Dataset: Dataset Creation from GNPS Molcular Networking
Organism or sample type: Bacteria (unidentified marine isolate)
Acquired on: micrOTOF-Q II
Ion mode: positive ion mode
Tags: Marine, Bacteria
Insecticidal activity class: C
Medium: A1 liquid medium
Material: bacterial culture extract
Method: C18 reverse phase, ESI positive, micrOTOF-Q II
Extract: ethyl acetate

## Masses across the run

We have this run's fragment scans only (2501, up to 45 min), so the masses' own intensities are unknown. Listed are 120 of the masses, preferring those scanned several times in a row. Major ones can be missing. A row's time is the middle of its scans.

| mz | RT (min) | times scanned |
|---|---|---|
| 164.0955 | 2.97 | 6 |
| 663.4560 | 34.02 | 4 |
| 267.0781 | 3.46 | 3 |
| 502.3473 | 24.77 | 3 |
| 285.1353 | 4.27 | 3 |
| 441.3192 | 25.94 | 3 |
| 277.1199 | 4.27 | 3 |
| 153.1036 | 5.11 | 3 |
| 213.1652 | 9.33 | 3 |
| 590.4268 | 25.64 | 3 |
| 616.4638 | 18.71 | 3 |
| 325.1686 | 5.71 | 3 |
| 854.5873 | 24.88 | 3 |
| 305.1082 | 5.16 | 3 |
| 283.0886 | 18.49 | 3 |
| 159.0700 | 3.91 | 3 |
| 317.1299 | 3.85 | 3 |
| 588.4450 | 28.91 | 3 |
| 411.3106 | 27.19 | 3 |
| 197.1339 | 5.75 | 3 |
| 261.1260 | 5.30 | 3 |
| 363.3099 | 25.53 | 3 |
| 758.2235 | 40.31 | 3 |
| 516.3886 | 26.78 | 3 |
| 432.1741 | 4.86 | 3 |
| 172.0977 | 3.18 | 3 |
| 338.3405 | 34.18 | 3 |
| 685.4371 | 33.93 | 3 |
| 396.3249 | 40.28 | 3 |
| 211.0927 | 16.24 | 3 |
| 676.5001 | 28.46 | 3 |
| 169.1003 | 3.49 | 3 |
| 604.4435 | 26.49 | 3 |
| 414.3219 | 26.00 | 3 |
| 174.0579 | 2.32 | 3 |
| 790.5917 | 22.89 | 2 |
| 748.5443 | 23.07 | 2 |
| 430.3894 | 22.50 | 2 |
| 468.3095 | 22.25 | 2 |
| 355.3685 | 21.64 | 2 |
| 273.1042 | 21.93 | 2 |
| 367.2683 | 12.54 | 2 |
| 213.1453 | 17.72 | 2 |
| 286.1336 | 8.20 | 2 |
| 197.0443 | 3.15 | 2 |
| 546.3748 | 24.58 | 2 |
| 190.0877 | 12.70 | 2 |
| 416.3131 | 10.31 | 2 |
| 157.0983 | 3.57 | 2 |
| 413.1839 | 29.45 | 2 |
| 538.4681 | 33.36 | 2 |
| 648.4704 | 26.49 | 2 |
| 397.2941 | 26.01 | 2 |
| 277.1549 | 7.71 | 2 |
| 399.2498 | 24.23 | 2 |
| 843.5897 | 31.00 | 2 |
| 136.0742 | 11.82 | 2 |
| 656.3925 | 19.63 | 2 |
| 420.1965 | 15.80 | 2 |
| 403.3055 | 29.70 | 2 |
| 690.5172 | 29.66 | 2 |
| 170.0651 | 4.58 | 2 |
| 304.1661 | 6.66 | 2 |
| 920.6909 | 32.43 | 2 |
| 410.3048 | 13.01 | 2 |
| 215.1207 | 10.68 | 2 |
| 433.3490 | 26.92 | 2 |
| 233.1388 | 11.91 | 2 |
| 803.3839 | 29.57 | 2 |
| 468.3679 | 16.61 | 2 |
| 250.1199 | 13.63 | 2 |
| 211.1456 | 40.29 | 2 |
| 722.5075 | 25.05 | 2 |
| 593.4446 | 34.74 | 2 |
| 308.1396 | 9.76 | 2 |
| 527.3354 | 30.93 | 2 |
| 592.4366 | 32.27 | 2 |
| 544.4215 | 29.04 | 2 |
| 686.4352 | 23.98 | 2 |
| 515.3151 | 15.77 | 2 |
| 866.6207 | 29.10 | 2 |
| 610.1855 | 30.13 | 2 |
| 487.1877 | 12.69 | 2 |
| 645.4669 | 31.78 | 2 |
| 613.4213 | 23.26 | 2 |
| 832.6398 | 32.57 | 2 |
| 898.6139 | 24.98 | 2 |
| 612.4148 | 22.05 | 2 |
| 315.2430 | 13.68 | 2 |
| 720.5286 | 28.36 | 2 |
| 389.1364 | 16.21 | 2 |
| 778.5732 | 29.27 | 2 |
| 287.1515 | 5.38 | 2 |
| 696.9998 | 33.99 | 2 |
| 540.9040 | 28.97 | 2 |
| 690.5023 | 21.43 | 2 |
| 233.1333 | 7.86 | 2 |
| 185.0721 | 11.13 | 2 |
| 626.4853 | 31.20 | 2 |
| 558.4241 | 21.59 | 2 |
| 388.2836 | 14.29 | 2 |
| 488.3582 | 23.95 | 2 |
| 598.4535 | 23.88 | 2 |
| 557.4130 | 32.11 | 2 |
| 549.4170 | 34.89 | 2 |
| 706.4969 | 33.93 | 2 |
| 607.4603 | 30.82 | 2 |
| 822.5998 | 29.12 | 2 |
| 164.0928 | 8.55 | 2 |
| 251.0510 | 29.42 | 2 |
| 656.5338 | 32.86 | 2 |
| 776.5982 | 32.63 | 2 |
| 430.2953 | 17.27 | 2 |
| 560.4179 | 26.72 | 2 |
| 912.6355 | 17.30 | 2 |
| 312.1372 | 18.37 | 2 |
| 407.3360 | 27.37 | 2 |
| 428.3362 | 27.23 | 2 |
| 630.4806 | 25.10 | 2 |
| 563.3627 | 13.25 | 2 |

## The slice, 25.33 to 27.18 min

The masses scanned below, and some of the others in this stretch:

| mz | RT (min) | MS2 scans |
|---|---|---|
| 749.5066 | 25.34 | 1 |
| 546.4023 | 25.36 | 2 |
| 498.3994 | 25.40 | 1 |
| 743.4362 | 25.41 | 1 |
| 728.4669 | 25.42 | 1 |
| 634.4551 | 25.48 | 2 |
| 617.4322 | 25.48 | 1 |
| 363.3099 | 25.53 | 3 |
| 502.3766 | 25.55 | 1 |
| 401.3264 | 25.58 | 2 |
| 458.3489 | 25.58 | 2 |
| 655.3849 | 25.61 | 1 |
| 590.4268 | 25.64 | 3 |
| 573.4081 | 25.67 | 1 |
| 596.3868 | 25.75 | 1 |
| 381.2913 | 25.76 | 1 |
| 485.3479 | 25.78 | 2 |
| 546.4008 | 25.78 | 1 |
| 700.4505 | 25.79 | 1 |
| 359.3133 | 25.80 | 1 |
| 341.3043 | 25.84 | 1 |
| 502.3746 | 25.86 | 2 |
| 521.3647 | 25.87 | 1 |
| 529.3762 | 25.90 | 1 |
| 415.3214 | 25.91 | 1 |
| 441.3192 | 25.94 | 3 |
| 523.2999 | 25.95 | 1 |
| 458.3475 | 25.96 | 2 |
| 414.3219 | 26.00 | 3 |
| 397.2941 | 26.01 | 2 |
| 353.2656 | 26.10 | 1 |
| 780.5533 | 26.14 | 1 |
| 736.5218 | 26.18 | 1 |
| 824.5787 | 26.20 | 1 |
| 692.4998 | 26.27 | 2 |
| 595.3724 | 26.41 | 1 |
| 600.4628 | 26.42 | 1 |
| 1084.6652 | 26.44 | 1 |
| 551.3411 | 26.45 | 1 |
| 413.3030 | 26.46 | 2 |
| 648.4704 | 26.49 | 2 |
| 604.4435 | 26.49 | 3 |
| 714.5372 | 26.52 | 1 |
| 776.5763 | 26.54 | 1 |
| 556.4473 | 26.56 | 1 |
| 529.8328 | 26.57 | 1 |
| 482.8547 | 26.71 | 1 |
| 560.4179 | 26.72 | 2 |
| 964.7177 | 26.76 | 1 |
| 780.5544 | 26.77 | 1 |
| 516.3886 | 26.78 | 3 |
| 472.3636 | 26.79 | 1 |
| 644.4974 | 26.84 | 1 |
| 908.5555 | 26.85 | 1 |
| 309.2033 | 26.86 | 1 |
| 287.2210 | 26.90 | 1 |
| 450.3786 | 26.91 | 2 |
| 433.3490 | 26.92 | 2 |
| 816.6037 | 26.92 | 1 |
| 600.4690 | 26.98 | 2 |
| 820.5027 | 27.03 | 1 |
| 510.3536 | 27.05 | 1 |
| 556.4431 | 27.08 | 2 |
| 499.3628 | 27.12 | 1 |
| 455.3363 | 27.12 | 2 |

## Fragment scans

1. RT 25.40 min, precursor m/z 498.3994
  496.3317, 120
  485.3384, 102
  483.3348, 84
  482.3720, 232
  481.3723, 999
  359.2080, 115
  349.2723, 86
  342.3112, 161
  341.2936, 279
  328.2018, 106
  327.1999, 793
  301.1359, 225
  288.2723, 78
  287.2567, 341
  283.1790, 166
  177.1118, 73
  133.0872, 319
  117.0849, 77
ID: Ion formula probably C25H56NO8+. This scan alone may not settle the call.

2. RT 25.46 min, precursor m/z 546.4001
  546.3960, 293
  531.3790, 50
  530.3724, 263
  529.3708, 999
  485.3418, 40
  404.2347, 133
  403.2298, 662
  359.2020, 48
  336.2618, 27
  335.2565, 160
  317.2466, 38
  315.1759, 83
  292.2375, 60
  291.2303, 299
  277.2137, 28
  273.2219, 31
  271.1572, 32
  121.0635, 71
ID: C29H56NO8+; most likely C29H52O8 as [M+NH4]+. No structure assigned. Class: Benzene and substituted derivatives.
Ranked candidates for C29H52O8 [M+NH4]+: CCCCCCC(C)(C)c1ccc(OCCOCCOCCOCCOCCOCCOCCO)cc1 0.08 | CCCCCCCCCc1ccc(OCCOCCOCCOCCOCCOCCOCCO)cc1 0.05 | none of these 0.87

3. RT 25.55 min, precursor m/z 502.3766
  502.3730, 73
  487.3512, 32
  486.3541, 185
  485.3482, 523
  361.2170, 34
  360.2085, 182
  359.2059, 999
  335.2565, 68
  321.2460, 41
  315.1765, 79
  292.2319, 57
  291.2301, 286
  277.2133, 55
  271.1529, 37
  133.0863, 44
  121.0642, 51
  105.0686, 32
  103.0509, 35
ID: C27H52NO7+; most likely C27H48O7 as [M+NH4]+. No structure assigned.
Ranked candidates for C27H48O7 [M+NH4]+: CCCCCCC(C)(C)c1ccc(OCCOCCOCCOCCOCCOCCO)cc1 0.16 | CCCCCCCCCc1ccc(OCCOCCOCCOCCOCCOCCO)cc1 0.04 | none of these 0.80

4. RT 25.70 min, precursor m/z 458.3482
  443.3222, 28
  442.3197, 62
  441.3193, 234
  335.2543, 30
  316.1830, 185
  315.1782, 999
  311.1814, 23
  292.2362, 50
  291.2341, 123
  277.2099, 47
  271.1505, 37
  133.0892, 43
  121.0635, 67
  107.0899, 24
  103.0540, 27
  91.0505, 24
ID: Assigned product ions: 441.3193 C25H45O6+, 315.1782 C16H27O6+, 121.0635 C8H9O+. C25H48NO6+; most likely C25H44O6 as [M+NH4]+. No structure assigned.
Ranked candidates for C25H44O6 [M+NH4]+: CCCCCCC(C)(C)c1ccc(OCCOCCOCCOCCOCCO)cc1 0.26 | CCCCCCCCCc1ccc(OCCOCCOCCOCCOCCO)cc1 0.11 | CCCCCC(C)(CC)c1ccc(OCCOCCOCCOCCOCCO)cc1 0.04 | none of these 0.59

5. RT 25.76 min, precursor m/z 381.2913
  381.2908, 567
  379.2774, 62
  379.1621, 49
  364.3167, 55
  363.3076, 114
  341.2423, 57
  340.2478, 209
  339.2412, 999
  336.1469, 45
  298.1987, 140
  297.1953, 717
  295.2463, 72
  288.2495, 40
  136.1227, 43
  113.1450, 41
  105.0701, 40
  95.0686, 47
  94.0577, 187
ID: Tentative formulas, best first: C25H37N2O+ 0.23. Mass differences fit C3H6 to 339.2412.

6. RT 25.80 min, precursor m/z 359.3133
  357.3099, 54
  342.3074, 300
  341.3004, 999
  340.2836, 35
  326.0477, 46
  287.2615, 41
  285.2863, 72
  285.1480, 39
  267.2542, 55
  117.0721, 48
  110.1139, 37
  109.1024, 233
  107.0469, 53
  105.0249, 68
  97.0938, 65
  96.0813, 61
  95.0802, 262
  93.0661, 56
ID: Tentative formulas, best first: C21H43O4+ 0.78. Top candidate: [M+H]+ of C21H42O4. Mass differences fit H2O to 341.3004. Small ions: 109.1024 C8H13+.

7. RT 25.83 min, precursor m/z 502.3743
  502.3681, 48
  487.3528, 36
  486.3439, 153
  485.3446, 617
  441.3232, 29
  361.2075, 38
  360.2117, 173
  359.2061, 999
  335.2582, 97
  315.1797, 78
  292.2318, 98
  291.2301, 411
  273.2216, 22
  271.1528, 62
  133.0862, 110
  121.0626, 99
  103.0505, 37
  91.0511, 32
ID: C27H52NO7+; most likely C27H48O7 as [M+NH4]+. No structure assigned.
Ranked candidates for C27H48O7 [M+NH4]+: CCCCCCC(C)(C)c1ccc(OCCOCCOCCOCCOCCOCCO)cc1 0.16 | CCCCCCCCCc1ccc(OCCOCCOCCOCCOCCOCCO)cc1 0.04 | none of these 0.80

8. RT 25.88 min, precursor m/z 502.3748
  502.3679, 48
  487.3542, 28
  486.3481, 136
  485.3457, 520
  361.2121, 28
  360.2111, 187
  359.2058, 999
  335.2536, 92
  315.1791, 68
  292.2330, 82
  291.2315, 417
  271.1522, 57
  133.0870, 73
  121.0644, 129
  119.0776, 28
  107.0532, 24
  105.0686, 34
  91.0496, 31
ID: Fragment formulas: 485.3457 C27H49O7+, 359.2058 C18H31O7+, 315.1791 C16H27O6+, 271.1522 C14H23O5+, 121.0644 C8H9O+. C27H52NO7+; most likely C27H48O7 as [M+NH4]+. No structure assigned.
Ranked candidates for C27H48O7 [M+NH4]+: CCCCCCC(C)(C)c1ccc(OCCOCCOCCOCCOCCOCCO)cc1 0.16 | CCCCCCCCCc1ccc(OCCOCCOCCOCCOCCOCCO)cc1 0.04 | none of these 0.80

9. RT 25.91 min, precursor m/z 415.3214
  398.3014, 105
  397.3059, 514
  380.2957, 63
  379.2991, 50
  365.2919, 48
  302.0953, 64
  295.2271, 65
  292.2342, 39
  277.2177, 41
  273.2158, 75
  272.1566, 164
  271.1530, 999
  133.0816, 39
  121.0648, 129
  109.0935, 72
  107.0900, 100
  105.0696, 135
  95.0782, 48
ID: C27H43O3+; most likely C27H42O3 as [M+H]+. No structure assigned. Some main peaks are unassigned, so the spectrum may be mixed.

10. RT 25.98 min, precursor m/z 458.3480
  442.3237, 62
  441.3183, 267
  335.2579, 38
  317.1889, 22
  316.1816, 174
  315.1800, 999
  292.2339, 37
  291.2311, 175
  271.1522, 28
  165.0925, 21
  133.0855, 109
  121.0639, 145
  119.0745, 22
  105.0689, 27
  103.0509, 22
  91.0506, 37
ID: C25H48NO6+; most likely C25H44O6 as [M+NH4]+. No structure assigned.
Ranked candidates for C25H44O6 [M+NH4]+: CCCCCCC(C)(C)c1ccc(OCCOCCOCCOCCOCCO)cc1 0.26 | CCCCCCCCCc1ccc(OCCOCCOCCOCCOCCO)cc1 0.11 | CCCCCC(C)(CC)c1ccc(OCCOCCOCCOCCOCCO)cc1 0.04 | none of these 0.59

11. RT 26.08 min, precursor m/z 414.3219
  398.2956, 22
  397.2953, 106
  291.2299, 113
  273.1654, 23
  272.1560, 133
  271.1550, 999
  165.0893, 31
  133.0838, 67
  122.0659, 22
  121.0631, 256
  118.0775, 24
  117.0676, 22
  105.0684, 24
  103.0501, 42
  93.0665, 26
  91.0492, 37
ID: [M+NH4]+ of C23H40O5; a weak lead is CCCCCCC(C)(C)c1ccc(OCCOCCOCCOCCO)cc1 or something close to it.
Ranked candidates for C23H40O5 [M+NH4]+: CCCCCCC(C)(C)c1ccc(OCCOCCOCCOCCO)cc1 0.41 | none of these 0.59

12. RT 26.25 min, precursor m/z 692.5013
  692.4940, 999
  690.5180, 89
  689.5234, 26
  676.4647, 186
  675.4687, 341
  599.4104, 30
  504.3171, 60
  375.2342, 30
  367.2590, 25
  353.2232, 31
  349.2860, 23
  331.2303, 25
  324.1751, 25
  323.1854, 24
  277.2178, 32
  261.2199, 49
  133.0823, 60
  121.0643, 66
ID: Ion formula probably C36H70NO11+. This scan alone may not settle the call.

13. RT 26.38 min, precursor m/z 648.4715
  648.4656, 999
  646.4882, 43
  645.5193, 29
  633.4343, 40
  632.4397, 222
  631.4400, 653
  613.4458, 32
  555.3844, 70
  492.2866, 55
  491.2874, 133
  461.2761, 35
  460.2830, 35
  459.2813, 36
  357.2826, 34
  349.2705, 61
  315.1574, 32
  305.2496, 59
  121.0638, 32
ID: Ion formula probably C34H66NO10+. This scan alone may not settle the call.

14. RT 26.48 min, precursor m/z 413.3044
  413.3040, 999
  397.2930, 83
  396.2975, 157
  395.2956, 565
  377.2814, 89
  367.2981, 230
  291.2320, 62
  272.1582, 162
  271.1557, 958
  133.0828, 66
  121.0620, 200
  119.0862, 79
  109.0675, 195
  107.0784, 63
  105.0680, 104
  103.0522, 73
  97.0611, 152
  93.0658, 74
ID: Ion formula probably C27H41O3+. The call may need more than this one scan.

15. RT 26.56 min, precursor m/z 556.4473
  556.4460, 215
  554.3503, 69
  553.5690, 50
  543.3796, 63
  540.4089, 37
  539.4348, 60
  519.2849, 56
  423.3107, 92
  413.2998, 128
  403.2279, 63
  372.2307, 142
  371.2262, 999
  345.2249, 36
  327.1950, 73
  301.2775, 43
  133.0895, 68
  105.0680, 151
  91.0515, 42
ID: Ion formula probably C28H62NO9+. This scan alone may not settle the call.
Ranked candidates for C28H58O9 [M+NH4]+: Octaethylene glycol monododecyl ether, CCCCCCCCCCCCOCCOCCOCCOCCOCCOCCOCCOCCO 0.25 | CC(C)CC(C)CC(CC(C)C)OCCOCCOCCOCCOCCOCCOCCOCCO 0.03 | none of these 0.72

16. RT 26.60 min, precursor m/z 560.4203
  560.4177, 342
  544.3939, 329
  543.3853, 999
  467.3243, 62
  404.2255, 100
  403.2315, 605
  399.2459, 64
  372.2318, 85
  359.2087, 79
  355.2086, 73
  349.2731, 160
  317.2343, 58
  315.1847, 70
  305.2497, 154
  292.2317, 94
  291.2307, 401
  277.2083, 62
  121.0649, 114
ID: C30H58NO8+; most likely C30H54O8 as [M+NH4]+. No structure assigned.

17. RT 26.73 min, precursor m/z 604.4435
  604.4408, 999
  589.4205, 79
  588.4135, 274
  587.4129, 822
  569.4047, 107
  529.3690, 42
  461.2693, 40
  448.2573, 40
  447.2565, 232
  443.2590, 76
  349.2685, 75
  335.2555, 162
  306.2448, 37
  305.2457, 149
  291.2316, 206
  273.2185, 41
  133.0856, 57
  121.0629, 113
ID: Composition C32H62NO9+; not identified further.

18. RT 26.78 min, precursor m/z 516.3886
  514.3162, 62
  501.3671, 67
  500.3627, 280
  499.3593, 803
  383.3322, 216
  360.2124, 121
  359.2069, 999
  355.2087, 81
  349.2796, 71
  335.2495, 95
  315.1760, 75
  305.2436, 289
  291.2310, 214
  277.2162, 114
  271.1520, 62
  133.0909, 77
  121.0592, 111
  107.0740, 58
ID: C28H54NO7+; most likely C28H50O7 as [M+NH4]+. No structure assigned.
Ranked candidates for C28H50O7 [M+NH4]+: CCCCCCCCCCc1ccc(OCCOCCOCCOCCOCCOCCO)cc1 0.19 | none of these 0.81

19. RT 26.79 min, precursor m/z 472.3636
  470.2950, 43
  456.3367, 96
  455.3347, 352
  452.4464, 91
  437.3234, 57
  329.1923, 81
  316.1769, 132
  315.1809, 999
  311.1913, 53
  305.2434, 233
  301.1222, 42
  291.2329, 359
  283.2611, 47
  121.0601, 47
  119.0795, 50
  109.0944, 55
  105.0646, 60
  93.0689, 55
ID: C26H50NO6+; most likely C26H46O6 as [M+NH4]+. No structure assigned. This scan alone may not settle the call.

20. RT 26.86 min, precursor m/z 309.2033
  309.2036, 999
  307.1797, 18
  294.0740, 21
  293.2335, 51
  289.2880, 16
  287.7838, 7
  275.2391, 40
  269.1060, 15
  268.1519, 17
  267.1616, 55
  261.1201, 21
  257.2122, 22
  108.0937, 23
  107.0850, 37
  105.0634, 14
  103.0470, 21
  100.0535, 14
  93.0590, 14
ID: Ion formula probably C16H30NaO4+. This ion alone may not settle the call.

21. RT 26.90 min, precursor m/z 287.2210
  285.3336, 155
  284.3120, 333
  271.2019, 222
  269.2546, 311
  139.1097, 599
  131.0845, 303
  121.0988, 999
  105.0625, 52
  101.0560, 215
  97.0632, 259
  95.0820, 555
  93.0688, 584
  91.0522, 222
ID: C16H31O4+; most likely C16H30O4 as [M+H]+. No structure assigned.

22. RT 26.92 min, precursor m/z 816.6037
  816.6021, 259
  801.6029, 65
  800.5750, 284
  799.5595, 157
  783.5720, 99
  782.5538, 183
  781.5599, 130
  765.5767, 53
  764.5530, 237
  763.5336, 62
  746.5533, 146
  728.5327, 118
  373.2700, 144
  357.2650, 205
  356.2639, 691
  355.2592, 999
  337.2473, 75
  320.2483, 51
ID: Ion formula probably C48H82NO9+. This scan alone may not settle the call.
Ranked candidates for C48H78O9 [M+NH4]+: CC(CCC(=O)OC1CCC2(C)C(C1)CC(O)C1C2CC(O)C2(C)C(C(C)CCC(=O)O)CCC12)C1CCC2C3C(O)CC4CC(O)CCC4(C)C3CC(O)C12C 0.24 | none of these 0.76

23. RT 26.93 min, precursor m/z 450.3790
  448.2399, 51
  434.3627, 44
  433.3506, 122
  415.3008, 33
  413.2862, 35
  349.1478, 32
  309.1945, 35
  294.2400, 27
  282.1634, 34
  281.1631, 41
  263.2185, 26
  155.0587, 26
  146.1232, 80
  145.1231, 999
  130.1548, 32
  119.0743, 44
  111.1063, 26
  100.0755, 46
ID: Ion formula probably C24H52NO6+.

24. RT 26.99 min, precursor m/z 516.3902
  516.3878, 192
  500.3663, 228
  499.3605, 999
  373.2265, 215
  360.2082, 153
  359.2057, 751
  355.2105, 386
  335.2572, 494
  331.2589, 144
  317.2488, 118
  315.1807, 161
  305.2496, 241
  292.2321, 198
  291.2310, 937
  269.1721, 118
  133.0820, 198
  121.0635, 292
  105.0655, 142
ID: Fragment formulas: 499.3605 C28H51O7+, 359.2057 C18H31O7+. C28H54NO7+; most likely C28H50O7 as [M+NH4]+. No structure assigned.

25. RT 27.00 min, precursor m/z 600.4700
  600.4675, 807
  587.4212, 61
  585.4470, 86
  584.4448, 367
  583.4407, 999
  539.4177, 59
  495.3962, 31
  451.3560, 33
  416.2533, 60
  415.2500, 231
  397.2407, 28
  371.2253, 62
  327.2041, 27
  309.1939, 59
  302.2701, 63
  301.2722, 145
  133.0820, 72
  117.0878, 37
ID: Assigned product ions: 583.4407 C30H63O10+, 415.2500 C18H39O10+, 301.2722 C18H37O3+. [M+NH4]+ of C30H62O10; probably Polidocanol, CCCCCCCCCCCCOCCOCCOCCOCCOCCOCCOCCOCCOCCO or a near isomer. Class: Organooxygen compounds.

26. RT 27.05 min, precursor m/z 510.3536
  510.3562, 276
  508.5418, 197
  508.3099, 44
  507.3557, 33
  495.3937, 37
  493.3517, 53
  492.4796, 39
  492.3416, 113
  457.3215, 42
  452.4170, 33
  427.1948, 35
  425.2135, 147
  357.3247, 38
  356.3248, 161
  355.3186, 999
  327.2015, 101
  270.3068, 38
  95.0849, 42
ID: Tentative formulas, best first: C32H48NO4+ 0.37; C27H48N3O6+ 0.28. Mass differences fit H2O to 492.3416.

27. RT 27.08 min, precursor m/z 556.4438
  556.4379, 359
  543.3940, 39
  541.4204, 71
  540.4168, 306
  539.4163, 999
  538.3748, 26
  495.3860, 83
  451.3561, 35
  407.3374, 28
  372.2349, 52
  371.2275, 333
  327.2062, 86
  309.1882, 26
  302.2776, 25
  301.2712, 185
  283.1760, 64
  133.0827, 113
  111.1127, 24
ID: [M+NH4]+ of C28H58O9; a weak lead is Octaethylene glycol monododecyl ether, CCCCCCCCCCCCOCCOCCOCCOCCOCCOCCOCCOCCO or something close to it. Class: Organooxygen compounds.

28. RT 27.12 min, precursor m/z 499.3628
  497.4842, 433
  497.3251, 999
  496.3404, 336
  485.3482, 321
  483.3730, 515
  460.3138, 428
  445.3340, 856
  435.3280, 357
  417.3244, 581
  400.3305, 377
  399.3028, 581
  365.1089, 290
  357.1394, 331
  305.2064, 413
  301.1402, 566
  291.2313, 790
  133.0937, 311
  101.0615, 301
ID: Ion formula probably C28H51O7+. This ion alone may not settle the call. Some main peaks are unassigned, so the spectrum may be mixed.

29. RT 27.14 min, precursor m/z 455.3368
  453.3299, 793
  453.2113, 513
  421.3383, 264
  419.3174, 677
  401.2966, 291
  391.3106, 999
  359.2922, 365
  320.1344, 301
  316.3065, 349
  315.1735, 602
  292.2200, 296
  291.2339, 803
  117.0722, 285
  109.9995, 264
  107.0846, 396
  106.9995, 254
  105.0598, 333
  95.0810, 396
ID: Ion formula probably C26H47O6+. This ion alone may not settle the call. Some main peaks are unassigned, so the spectrum may be mixed.

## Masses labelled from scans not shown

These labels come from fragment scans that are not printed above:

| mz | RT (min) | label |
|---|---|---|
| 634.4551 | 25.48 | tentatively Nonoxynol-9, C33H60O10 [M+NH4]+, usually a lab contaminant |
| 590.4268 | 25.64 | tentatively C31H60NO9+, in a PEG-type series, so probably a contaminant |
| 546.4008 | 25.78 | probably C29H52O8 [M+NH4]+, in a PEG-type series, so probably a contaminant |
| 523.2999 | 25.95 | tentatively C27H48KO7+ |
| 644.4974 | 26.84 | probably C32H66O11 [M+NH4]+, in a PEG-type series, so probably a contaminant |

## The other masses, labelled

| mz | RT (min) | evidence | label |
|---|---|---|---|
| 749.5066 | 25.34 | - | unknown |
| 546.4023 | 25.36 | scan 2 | probably C29H52O8 [M+NH4]+, in a PEG-type series, so probably a contaminant |
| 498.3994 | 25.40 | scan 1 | tentatively C25H56NO8+, in a PEG-type series, so probably a contaminant |
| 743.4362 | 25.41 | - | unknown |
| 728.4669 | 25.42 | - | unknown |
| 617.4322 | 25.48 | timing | probably [M+H]+ of the molecule that gives 634.4551 (tentatively Nonoxynol-9), usually a lab contaminant |
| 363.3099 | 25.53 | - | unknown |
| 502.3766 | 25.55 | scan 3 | probably C27H48O7 [M+NH4]+, in a PEG-type series, so probably a contaminant |
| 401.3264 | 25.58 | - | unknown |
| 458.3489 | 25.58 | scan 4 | probably C25H44O6 [M+NH4]+, in a PEG-type series, so probably a contaminant |
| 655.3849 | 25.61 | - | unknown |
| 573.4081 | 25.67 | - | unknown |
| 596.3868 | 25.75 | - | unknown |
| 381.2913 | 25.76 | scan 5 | unknown |
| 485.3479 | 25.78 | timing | probably [M+H]+ of the molecule that gives 502.3746 (C27H48O7), in a PEG-type series, so probably a contaminant |
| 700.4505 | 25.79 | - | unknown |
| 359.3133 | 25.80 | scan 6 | unknown |
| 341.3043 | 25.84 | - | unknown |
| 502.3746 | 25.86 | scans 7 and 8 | probably C27H48O7 [M+NH4]+, in a PEG-type series, so probably a contaminant |
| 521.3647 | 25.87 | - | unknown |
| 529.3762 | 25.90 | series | probably an ethoxylated polymer, in a series with steps of C2H4O |
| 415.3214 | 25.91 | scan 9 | probably C27H42O3 [M+H]+ (the spectrum may be mixed) |
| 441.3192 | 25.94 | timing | probably [M+H]+ of the molecule that gives 458.3475 (C25H44O6), in a PEG-type series, so probably a contaminant |
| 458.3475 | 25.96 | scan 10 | probably C25H44O6 [M+NH4]+, in a PEG-type series, so probably a contaminant |
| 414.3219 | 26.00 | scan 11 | tentatively CCCCCCC(C)(C)c1ccc(OCCOCCOCCOCCO)cc1 or an isomer, C23H40O5 [M+NH4]+, usually a lab contaminant |
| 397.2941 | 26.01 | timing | probably [M+H]+ of the molecule that gives 414.3219 (tentatively CCCCCCC(C)(C)c1ccc(OCCOCCOCCOCCO)cc1 or an isomer), usually a lab contaminant |
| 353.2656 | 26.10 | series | probably an ethoxylated polymer, in a series with steps of C2H4O |
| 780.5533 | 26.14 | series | probably an ethoxylated polymer, in a series with steps of C2H4O |
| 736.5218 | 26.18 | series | probably an ethoxylated polymer, in a series with steps of C2H4O |
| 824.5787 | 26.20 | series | probably an ethoxylated polymer, in a series with steps of C2H4O |
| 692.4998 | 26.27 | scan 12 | tentatively C36H70NO11+, in a PEG-type series, so probably a contaminant |
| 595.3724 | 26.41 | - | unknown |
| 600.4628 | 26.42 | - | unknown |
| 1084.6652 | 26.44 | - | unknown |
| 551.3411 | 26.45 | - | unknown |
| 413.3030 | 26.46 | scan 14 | tentatively C27H41O3+ |
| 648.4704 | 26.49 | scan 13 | tentatively C34H66NO10+, in a PEG-type series, so probably a contaminant |
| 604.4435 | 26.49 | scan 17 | C32H62NO9+, in a PEG-type series, so probably a contaminant |
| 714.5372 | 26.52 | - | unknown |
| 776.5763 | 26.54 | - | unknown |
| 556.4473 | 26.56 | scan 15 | tentatively C28H62NO9+ |
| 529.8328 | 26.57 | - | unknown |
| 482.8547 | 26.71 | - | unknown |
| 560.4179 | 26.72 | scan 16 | probably C30H54O8 [M+NH4]+, in a PEG-type series, so probably a contaminant |
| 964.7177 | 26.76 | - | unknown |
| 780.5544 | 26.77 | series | probably an ethoxylated polymer, in a series with steps of C2H4O |
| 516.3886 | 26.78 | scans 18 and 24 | probably C28H50O7 [M+NH4]+, in a PEG-type series, so probably a contaminant |
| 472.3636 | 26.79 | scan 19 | probably C26H46O6 [M+NH4]+ |
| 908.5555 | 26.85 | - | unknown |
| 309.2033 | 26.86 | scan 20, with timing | probably [M+Na]+ of the molecule that gives 287.2210 (C16H30O4) |
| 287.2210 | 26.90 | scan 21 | probably C16H30O4 [M+H]+ |
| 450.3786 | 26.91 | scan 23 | tentatively C24H52NO6+ |
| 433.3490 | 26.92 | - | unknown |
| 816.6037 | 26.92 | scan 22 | tentatively C48H82NO9+ |
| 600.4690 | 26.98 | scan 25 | likely Polidocanol or an isomer, C30H62O10 [M+NH4]+, usually a lab contaminant |
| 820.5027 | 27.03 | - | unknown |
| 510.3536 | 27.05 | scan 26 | unknown |
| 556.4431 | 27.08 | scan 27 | tentatively Octaethylene glycol monododecyl ether or an isomer, C28H58O9 [M+NH4]+, usually a lab contaminant |
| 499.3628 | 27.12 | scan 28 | tentatively C28H51O7+ (the spectrum may be mixed) |
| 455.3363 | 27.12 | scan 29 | tentatively C26H47O6+ (the spectrum may be mixed) |

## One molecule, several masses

- At 25.48 min, 2 masses probably come from one molecule, tentatively Nonoxynol-9 (C33H60O10), usually a lab contaminant: 634.4551 [M+NH4]+ and 617.4322 [M+H]+.
- At 25.86 min, 2 masses probably come from one molecule, C27H48O7, in a PEG-type series, so probably a contaminant: 502.3746 [M+NH4]+ and 485.3479 [M+H]+.
- At 25.96 min, 2 masses probably come from one molecule, C25H44O6, in a PEG-type series, so probably a contaminant: 458.3475 [M+NH4]+ and 441.3192 [M+H]+.
- At 26.00 min, 2 masses probably come from one molecule, tentatively CCCCCCC(C)(C)c1ccc(OCCOCCOCCOCCO)cc1 or an isomer (C23H40O5), usually a lab contaminant: 414.3219 [M+NH4]+ and 397.2941 [M+H]+.
- At 26.90 min, 2 masses probably come from one molecule, C16H30O4: 287.2210 [M+H]+ and 309.2033 [M+Na]+.